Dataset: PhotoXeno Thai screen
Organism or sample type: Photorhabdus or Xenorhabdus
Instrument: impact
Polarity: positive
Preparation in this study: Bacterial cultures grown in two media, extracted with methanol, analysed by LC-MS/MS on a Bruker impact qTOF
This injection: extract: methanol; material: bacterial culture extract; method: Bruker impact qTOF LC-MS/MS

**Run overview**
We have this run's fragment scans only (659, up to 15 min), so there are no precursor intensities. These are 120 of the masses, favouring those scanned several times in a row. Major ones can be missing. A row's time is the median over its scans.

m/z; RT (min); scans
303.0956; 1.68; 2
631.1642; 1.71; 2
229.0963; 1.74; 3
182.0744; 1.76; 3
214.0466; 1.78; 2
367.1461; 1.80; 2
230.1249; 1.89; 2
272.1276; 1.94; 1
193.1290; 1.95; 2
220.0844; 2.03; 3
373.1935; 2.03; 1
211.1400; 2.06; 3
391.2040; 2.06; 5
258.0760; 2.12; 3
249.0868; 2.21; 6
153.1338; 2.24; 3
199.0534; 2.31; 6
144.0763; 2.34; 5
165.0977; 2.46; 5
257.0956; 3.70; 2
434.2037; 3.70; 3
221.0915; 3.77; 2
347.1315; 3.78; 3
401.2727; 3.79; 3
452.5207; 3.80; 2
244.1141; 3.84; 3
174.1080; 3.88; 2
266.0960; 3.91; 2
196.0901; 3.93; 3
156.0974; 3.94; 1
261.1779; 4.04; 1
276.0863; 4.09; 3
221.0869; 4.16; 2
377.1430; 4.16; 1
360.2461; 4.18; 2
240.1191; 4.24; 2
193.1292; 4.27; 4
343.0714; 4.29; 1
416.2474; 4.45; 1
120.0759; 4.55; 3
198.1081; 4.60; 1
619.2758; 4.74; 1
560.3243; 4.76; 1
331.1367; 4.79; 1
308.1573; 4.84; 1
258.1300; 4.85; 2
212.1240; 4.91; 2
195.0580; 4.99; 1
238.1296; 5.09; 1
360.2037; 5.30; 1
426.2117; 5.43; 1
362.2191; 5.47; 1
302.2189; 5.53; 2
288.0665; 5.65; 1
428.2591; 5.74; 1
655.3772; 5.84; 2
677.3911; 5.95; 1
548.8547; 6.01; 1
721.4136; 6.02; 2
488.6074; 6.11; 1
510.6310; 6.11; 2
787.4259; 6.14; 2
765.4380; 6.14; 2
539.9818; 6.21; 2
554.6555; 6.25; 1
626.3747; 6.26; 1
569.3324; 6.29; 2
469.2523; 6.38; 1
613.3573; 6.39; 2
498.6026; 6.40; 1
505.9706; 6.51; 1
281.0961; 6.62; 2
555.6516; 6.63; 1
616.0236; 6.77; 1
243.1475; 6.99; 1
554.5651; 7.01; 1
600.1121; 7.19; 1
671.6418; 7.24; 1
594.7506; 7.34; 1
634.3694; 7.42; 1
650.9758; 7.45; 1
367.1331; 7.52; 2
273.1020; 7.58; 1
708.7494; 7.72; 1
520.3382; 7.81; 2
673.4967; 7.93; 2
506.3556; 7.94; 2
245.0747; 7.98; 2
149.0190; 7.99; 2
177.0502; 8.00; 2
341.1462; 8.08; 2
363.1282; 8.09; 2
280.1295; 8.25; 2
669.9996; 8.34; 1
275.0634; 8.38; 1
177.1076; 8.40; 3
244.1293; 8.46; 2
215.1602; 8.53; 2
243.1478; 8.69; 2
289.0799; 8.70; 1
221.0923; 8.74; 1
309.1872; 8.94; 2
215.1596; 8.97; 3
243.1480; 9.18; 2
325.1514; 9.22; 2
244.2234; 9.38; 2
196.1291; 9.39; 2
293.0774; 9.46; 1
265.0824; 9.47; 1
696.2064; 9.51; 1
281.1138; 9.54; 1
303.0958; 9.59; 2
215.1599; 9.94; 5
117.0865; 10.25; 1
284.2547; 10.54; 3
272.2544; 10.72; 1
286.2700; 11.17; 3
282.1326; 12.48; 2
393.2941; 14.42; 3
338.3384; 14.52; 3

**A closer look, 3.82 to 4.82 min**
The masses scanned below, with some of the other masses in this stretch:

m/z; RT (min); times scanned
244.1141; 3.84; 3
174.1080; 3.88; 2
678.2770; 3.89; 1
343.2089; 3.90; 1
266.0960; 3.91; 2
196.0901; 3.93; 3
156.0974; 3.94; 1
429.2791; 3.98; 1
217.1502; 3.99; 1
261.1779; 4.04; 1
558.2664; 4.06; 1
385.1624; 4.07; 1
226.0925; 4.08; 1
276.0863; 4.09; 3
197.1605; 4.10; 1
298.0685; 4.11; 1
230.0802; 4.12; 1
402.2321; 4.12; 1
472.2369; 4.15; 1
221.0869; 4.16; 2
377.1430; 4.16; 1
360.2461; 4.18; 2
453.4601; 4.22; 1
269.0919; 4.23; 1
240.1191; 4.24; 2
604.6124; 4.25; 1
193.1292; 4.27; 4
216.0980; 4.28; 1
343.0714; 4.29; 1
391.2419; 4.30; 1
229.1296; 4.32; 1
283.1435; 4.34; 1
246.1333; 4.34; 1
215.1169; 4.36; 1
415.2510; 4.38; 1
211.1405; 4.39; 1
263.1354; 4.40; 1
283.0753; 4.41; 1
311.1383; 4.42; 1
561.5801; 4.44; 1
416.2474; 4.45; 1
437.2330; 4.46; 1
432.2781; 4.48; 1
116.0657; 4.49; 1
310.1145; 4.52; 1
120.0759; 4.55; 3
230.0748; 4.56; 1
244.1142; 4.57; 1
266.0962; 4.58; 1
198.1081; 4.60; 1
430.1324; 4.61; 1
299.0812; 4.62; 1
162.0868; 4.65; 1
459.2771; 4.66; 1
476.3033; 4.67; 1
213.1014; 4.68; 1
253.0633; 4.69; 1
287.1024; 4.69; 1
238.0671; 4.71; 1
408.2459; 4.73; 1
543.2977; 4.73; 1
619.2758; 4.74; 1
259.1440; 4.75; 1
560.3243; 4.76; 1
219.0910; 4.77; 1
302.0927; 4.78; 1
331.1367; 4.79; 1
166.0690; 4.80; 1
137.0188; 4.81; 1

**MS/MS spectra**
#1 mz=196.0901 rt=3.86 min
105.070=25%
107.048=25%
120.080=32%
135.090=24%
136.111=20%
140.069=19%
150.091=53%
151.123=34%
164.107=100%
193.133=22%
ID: No confident match or formula.

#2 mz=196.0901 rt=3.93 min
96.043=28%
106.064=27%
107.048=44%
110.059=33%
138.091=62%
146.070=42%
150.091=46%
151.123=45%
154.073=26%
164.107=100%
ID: No annotation.

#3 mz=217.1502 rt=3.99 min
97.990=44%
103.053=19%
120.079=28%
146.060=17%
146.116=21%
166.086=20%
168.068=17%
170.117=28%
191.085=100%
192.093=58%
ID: Not annotated.

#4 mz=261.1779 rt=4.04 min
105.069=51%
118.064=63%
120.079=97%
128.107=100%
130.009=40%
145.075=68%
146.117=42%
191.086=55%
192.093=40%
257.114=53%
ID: No confident match or formula.

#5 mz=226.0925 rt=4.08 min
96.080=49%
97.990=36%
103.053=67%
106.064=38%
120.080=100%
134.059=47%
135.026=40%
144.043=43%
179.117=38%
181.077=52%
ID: Unknown.

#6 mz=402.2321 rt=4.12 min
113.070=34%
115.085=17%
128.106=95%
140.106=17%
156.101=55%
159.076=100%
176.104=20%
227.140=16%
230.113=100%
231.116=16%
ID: C17H32N5O6+; most likely C17H31N5O6 as [M+H]+. No structure assigned. Confidence 0.93.
Peak formulas, by exact mass: 230.113 C9H16N3O4+ | 159.076 C6H11N2O3+ | 156.101 C8H14NO2+ | 140.106 C8H14NO+ | 128.106 C7H14NO+ | 115.085 C5H11N2O+ | 113.070 C5H9N2O+
Structure candidates for C17H31N5O6 [M+H]+, most likely first: 0.10 Lipocitide 401.2, CC(=O)NC(CC(C)C)C(=O)NC(C)C(=O)NC(CCCNC(N)=O)C(=O)O | 0.90 something else

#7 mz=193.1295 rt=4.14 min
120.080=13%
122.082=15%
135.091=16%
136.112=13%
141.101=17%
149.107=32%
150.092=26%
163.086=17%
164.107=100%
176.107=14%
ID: No annotation.

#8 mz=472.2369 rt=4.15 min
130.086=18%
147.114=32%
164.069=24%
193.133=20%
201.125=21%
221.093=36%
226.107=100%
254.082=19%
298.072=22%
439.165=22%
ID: No confident match or formula.

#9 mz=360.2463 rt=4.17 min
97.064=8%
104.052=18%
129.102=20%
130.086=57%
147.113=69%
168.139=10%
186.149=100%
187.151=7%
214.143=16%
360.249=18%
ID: Ranked ion formulas (unconfirmed): C17H34N3O5+ 0.19.

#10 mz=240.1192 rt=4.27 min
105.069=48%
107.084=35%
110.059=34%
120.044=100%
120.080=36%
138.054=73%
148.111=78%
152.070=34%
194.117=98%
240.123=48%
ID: C12H18NO4+; most likely C12H17NO4 as [M+H]+. No structure assigned. This scan alone may not settle the call. Confidence 0.81.
Peak formulas, by exact mass: 240.123 C12H18NO4+ precursor | 194.117 C11H16NO2+ | 152.070 C8H10NO2+ | 148.111 C10H14N+ | 138.054 C7H8NO2+ | 120.080 C8H10N+ | 120.044 C7H6NO+ | 110.059 C6H8NO+ | 107.084 C8H11+ | 105.069 C8H9+
Structure candidates for C12H17NO4 [M+H]+, most likely first: 0.13 CC1=C(C(=O)O)C(C(C)C)C(C(=O)O)=C(C)N1 | 0.08 CCCC1C(C(=O)O)=C(C)NC(C)=C1C(=O)O | 0.79 something else

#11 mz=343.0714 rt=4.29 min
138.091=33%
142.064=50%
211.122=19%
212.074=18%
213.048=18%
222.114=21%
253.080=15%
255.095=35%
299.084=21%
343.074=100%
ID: Losses from the precursor: CO2 to 299.084.

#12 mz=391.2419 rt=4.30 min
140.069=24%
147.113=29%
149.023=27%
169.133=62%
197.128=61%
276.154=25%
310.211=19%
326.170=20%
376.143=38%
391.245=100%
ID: Unknown.

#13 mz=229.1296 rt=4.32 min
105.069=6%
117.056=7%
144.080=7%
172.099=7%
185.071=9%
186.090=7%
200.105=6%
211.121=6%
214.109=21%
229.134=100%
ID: Ranked ion formulas (unconfirmed): C14H17N2O+ 0.71. The first would be C14H16N2O as [M+H]+. Assuming C14H17N2O+: peaks explained: 211.121 C14H15N2+, 200.105 C13H14NO+, 186.090 C12H12NO+, 185.071 C11H9N2O+, 144.080 C10H10N+, 105.069 C8H9+.

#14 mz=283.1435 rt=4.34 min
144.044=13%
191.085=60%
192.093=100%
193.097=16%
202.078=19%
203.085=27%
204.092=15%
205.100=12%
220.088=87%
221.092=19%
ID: Probably not a sample metabolite as such: calcium adduct ion, CaC10H27O6+. Confidence 0.76.

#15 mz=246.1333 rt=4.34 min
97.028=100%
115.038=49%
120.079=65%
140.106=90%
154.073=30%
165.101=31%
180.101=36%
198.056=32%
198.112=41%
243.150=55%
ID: Ranked ion formulas (unconfirmed): C11H20NO5+ 0.27.

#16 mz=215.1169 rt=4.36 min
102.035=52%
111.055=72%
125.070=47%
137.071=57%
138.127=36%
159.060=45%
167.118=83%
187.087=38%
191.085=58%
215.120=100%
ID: Losses from the precursor: C2H4 to 187.087, C6H6 to 137.071. Low-mass fragments fit 111.055 C5H7N2O+.

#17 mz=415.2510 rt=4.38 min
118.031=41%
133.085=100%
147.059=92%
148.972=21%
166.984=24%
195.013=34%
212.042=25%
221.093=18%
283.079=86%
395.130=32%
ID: Not annotated.

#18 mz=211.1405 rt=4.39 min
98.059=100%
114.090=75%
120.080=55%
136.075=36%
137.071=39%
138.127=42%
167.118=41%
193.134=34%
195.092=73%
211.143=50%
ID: Ion formula probably C11H19N2O2+. This scan alone may not settle the call. Confidence 0.82.
Peak formulas, by exact mass: 211.143 C11H19N2O2+ precursor | 193.134 C11H17N2O+ | 167.118 C9H15N2O+ | 138.127 C9H16N+ | 137.071 C7H9N2O+ | 136.075 C8H10NO+ | 120.080 C8H10N+ | 114.090 C6H12NO+ | 98.059 C5H8NO+

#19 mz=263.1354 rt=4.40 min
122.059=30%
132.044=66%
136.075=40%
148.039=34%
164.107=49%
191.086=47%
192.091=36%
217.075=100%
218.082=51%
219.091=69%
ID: Unassigned.

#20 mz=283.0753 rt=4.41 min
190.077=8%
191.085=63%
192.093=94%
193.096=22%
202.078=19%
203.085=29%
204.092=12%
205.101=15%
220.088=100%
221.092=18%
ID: Probably not a sample metabolite as such: calcium adduct ion, CaC14H15N2O2+. Confidence 0.64.

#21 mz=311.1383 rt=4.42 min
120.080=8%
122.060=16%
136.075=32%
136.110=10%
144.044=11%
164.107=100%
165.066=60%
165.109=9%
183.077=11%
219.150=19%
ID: Ion formula probably C18H19N2O3+. Confidence 0.57.
Peak formulas, by exact mass: 183.077 C8H11N2O3+ | 165.066 C8H9N2O2+ | 164.107 C10H14NO+ | 144.044 C9H6NO+ | 136.110 C9H14N+ | 136.075 C8H10NO+ | 122.060 C7H8NO+ | 120.080 C8H10N+
Structure candidates for C18H18N2O3 [M+H]+, most likely first: 0.30 CCc1cc(CCN2C(=O)c3ccccc3C2=O)c(=O)[nH]c1C | 0.70 something else

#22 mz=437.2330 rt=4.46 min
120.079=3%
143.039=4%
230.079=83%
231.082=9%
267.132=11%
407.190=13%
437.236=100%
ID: Tentatively Nonaethylene glycol, OCCOCCOCCOCCOCCOCCOCCOCCOCCO (C18H38O10, [M+Na]+). Another ion of the same compound would help confirm this. Confidence 0.50.
Peak formulas, by exact mass: 437.236 C18H38NaO10+ precursor | 407.190 C16H32NaO10+

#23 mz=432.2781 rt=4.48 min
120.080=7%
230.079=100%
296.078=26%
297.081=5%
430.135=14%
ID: Appears at about the same time as scan 22, and the two masses fit one molecule, C18H38O10, as [M+Na]+ there and [M+NH4]+ here. That would make the ion C18H42NO10+.

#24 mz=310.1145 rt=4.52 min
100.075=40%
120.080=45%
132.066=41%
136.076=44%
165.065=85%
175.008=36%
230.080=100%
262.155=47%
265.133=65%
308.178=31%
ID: Ion formula probably C15H17N3NaO3+. Another ion of the same compound would help confirm this. Confidence 0.60.
Peak formulas, by exact mass: 136.076 C8H10NO+ | 132.066 C5H10NO3+ | 120.080 C8H10N+ | 100.075 C5H10NO+

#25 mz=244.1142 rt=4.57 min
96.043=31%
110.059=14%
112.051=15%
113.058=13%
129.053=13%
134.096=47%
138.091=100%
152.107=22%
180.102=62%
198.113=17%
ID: C11H18NO5+; most likely C11H17NO5 as [M+H]+. No structure assigned. This scan alone may not settle the call. Confidence 0.81.
Peak formulas, by exact mass: 198.113 C10H16NO3+ | 180.102 C10H14NO2+ | 152.107 C9H14NO+ | 138.091 C8H12NO+ | 134.096 C9H12N+ | 129.053 C6H9O3+ | 113.058 C6H9O2+ | 110.059 C6H8NO+ | 96.043 C5H6NO+

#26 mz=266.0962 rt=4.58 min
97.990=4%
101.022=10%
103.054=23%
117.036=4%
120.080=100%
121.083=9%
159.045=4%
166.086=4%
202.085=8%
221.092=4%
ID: Comes out with scan 25, and together they fit one molecule, C11H17NO5, as [M+H]+ there and [M+Na]+ here. That would make the ion C11H17NNaO5+.
Peak formulas, by exact mass: 202.085 C10H13NNaO2+ | 166.086 C9H12NO2+ | 159.045 C10H7O2+ | 120.080 C8H10N+ | 103.054 C8H7+

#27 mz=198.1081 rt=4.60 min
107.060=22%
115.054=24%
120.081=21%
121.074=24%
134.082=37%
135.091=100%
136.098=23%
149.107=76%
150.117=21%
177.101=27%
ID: Unassigned.

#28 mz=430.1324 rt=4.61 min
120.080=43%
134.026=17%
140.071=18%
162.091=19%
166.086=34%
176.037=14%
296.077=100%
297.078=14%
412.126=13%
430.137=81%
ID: Tentatively O=c1[nH]c(=O)c2nc(-c3c[nH]c4ccccc34)c(=O)n(CC(O)C(O)C(O)CO)c2[nH]1 (C19H19N5O7, [M+H]+). Confidence 0.69. Likely class: Pteridines and derivatives. This scan alone may not settle the call.
Peak formulas, by exact mass: 430.137 C19H20N5O7+ precursor | 412.126 C19H18N5O6+ | 166.086 C9H12NO2+ | 162.091 C10H12NO+ | 140.071 C7H10NO2+ | 120.080 C8H10N+
Structure candidates for C19H19N5O7 [M+H]+, most likely first: 0.69 O=c1[nH]c(=O)c2nc(-c3c[nH]c4ccccc34)c(=O)n(CC(O)C(O)C(O)CO)c2[nH]1 | 0.31 something else

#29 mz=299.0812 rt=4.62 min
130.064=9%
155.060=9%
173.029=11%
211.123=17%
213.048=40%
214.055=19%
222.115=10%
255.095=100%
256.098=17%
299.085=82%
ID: Ion formula probably C16H15N2O2S+. Confidence 0.72.
Peak formulas, by exact mass: 299.085 C16H15N2O2S+ precursor | 255.095 C15H15N2S+ | 213.048 C12H9N2S+ | 211.123 C14H15N2+ | 155.060 C10H7N2+ | 130.064 C9H8N+

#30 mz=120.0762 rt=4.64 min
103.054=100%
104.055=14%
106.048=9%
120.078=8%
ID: Ion formula probably C3H10N3O2+. Much of the strong signal is not assigned to this ion.

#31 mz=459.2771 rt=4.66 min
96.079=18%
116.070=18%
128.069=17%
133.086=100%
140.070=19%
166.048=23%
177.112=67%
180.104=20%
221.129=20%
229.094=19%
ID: Ion formula C20H43O11+; adduct and structure open. This scan alone may not settle the call.

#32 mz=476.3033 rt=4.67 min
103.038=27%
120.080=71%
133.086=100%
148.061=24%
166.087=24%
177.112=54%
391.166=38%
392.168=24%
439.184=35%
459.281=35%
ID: Ion formula probably C20H46NO11+. Confidence 0.58.
Peak formulas, by exact mass: 459.281 C20H43O11+ | 103.038 C4H7O3+

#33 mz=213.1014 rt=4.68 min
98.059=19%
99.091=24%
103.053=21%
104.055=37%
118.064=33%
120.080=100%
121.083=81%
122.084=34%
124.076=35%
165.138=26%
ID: No confident match or formula.

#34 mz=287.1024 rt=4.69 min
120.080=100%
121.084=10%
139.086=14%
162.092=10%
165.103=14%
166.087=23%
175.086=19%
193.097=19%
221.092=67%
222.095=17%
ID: Ion formula probably C15H15N2O4+. Confidence 0.51.
Peak formulas, by exact mass: 221.092 C11H13N2O3+ | 175.086 C10H11N2O+ | 166.087 C9H12NO2+ | 162.092 C10H12NO+ | 139.086 C7H11N2O+ | 120.080 C8H10N+

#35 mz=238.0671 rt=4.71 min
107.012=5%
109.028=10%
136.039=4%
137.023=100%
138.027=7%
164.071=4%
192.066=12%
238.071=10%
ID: C11H12NO5+; most likely C11H11NO5 as [M+H]+. No structure assigned. Confidence 0.98. Likely class: Carboxylic acids and derivatives.
Peak formulas, by exact mass: 238.071 C11H12NO5+ precursor | 192.066 C10H10NO3+ | 137.023 C7H5O3+ | 109.028 C6H5O2+
Structure candidates for C11H11NO5 [M+H]+, most likely first: 0.19 CC1OC(c2cccc(O)c2O)=NC1C(=O)O | 0.81 something else

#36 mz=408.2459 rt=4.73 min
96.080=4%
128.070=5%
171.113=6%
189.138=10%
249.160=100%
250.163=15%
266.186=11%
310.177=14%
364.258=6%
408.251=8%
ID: Ranked ion formulas (unconfirmed): C21H34N3O5+ 0.18.

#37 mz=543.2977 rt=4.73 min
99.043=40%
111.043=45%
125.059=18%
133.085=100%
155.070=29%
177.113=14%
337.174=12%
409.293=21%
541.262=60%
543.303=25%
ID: C24H47O13+; most likely C24H46O13 as [M+H]+. No structure assigned. Confidence 0.91.
Peak formulas, by exact mass: 543.303 C24H47O13+ precursor | 155.070 C8H11O3+ | 125.059 C7H9O2+ | 111.043 C6H7O2+ | 99.043 C5H7O2+
Structure candidates for C24H46O13 [M+H]+, most likely first: 0.15 O=C(CCCCC(=O)OCCOCCOCCOCCOCCO)OCCOCCOCCOCCO (in silico) | 0.07 O=C(O)CCCCC(=O)OCCOCCOCCOCCOCCOCCOCCOCCOCCO | 0.78 something else

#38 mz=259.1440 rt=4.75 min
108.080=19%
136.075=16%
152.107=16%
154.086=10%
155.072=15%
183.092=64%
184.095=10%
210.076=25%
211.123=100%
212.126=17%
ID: Ranked ion formulas (unconfirmed): C15H19N2O2+ 0.72. The first would be C15H18N2O2 as [M+H]+. Assuming C15H19N2O2+: fragment formulas: 211.123 C14H15N2+, 183.092 C12H11N2+, 154.086 C8H12NO2+, 152.107 C9H14NO+, 136.075 C8H10NO+, 108.080 C7H10N+.

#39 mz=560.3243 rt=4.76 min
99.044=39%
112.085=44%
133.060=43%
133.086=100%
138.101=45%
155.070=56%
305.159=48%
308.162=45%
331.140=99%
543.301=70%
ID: Comes out with scan 37, and the two masses fit one molecule, C24H46O13, as [M+H]+ there and [M+NH4]+ here. The ion is then C24H50NO13+.
Peak formulas, by exact mass: 543.301 C24H47O13+ | 308.162 C20H22NO2+ | 305.159 C14H25O7+ | 155.070 C8H11O3+ | 99.044 C5H7O2+

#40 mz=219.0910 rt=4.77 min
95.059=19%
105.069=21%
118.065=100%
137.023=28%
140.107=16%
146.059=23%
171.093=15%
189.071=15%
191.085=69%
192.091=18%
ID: Ranked ion formulas (unconfirmed): C15H11N2+ 0.66. The first would be C15H10N2 as [M+H]+.

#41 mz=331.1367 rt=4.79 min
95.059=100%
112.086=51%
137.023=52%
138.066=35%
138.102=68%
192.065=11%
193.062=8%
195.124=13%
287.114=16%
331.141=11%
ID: C16H19N4O4+; most likely C16H18N4O4 as [M+H]+. No structure assigned. Confidence 0.92. Likely class: Carboxylic acids and derivatives.
Peak formulas, by exact mass: 331.141 C16H19N4O4+ precursor | 287.114 C14H15N4O3+ | 195.124 C9H15N4O+ | 192.065 C10H10NO3+ | 138.102 C7H12N3+ | 138.066 C6H8N3O+ | 137.023 C7H5O3+ | 112.086 C5H10N3+ | 95.059 C5H7N2+
Structure candidates for C16H18N4O4 [M+H]+, most likely first: 0.15 CC1OC(c2cccc(O)c2O)=NC1C(=O)NCCc1cnc[nH]1 | 0.85 something else

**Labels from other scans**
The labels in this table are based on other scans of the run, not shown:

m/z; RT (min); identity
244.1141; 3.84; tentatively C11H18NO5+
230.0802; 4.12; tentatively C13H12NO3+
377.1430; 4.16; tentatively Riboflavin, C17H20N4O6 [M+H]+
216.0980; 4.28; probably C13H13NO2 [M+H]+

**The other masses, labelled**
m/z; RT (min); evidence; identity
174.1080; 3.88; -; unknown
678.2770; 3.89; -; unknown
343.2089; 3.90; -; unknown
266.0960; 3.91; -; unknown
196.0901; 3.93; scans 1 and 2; unknown
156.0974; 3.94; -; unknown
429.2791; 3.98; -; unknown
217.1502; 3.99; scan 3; unknown
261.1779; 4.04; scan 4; unknown
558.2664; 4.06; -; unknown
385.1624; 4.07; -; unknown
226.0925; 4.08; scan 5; unknown
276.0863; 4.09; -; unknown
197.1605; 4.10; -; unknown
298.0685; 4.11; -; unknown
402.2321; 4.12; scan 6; probably C17H31N5O6 [M+H]+
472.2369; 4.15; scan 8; unknown
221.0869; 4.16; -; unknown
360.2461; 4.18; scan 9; unknown
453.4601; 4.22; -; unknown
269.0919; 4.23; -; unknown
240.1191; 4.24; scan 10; probably C12H17NO4 [M+H]+
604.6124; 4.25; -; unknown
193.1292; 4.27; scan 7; unknown
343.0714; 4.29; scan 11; unknown
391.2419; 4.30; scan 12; unknown
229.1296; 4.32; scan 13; unknown
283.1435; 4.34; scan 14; probably a calcium adduct ion
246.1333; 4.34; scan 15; unknown
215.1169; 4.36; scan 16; unknown
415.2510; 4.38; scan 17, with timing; probably [M+H]+ of the molecule that gives 437.2330 (tentatively Nonaethylene glycol), usually a lab contaminant
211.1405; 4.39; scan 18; tentatively C11H19N2O2+
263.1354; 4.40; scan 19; unknown
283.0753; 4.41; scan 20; probably a calcium adduct ion
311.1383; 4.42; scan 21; tentatively C18H19N2O3+
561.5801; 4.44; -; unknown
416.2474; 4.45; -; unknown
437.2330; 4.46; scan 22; tentatively Nonaethylene glycol, C18H38O10 [M+Na]+, usually a lab contaminant
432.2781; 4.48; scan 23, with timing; probably [M+NH4]+ of the molecule that gives 437.2330 (tentatively Nonaethylene glycol), usually a lab contaminant
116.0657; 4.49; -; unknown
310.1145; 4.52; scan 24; tentatively C15H17N3NaO3+
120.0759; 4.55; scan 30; tentatively C3H10N3O2+ (the spectrum may be mixed)
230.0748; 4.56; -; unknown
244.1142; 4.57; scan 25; probably C11H17NO5 [M+H]+
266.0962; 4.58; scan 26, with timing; probably [M+Na]+ of the molecule that gives 244.1142 (C11H17NO5)
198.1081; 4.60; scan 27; unknown
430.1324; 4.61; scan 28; tentatively O=c1[nH]c(=O)c2nc(-c3c[nH]c4ccccc34)c(=O)n(CC(O)C(O)C(O)CO)c2[nH]1, C19H19N5O7 [M+H]+
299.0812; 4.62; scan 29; tentatively C16H15N2O2S+
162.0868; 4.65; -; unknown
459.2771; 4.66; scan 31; probably C20H43O11+
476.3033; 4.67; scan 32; tentatively C20H46NO11+
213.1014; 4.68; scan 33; unknown
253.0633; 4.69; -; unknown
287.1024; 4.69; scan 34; tentatively C15H15N2O4+
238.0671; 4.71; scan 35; probably C11H11NO5 [M+H]+
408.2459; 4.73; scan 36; unknown
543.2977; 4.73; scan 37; probably C24H46O13 [M+H]+
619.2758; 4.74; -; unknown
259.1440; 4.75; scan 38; unknown
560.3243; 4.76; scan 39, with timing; probably [M+NH4]+ of the molecule that gives 543.2977 (C24H46O13)
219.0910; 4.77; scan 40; unknown
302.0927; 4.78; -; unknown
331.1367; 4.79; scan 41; probably C16H18N4O4 [M+H]+
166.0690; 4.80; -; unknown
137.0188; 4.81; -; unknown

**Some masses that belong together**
- At 4.46 min, 3 masses probably come from one molecule, tentatively Nonaethylene glycol (C18H38O10), usually a lab contaminant: 437.2330 [M+Na]+, 415.2510 [M+H]+ and 432.2781 [M+NH4]+.
- At 4.57 min, 2 masses probably come from one molecule, C11H17NO5: 244.1142 [M+H]+ and 266.0962 [M+Na]+.
- At 4.73 min, 2 masses probably come from one molecule, C24H46O13: 543.2977 [M+H]+ and 560.3243 [M+NH4]+.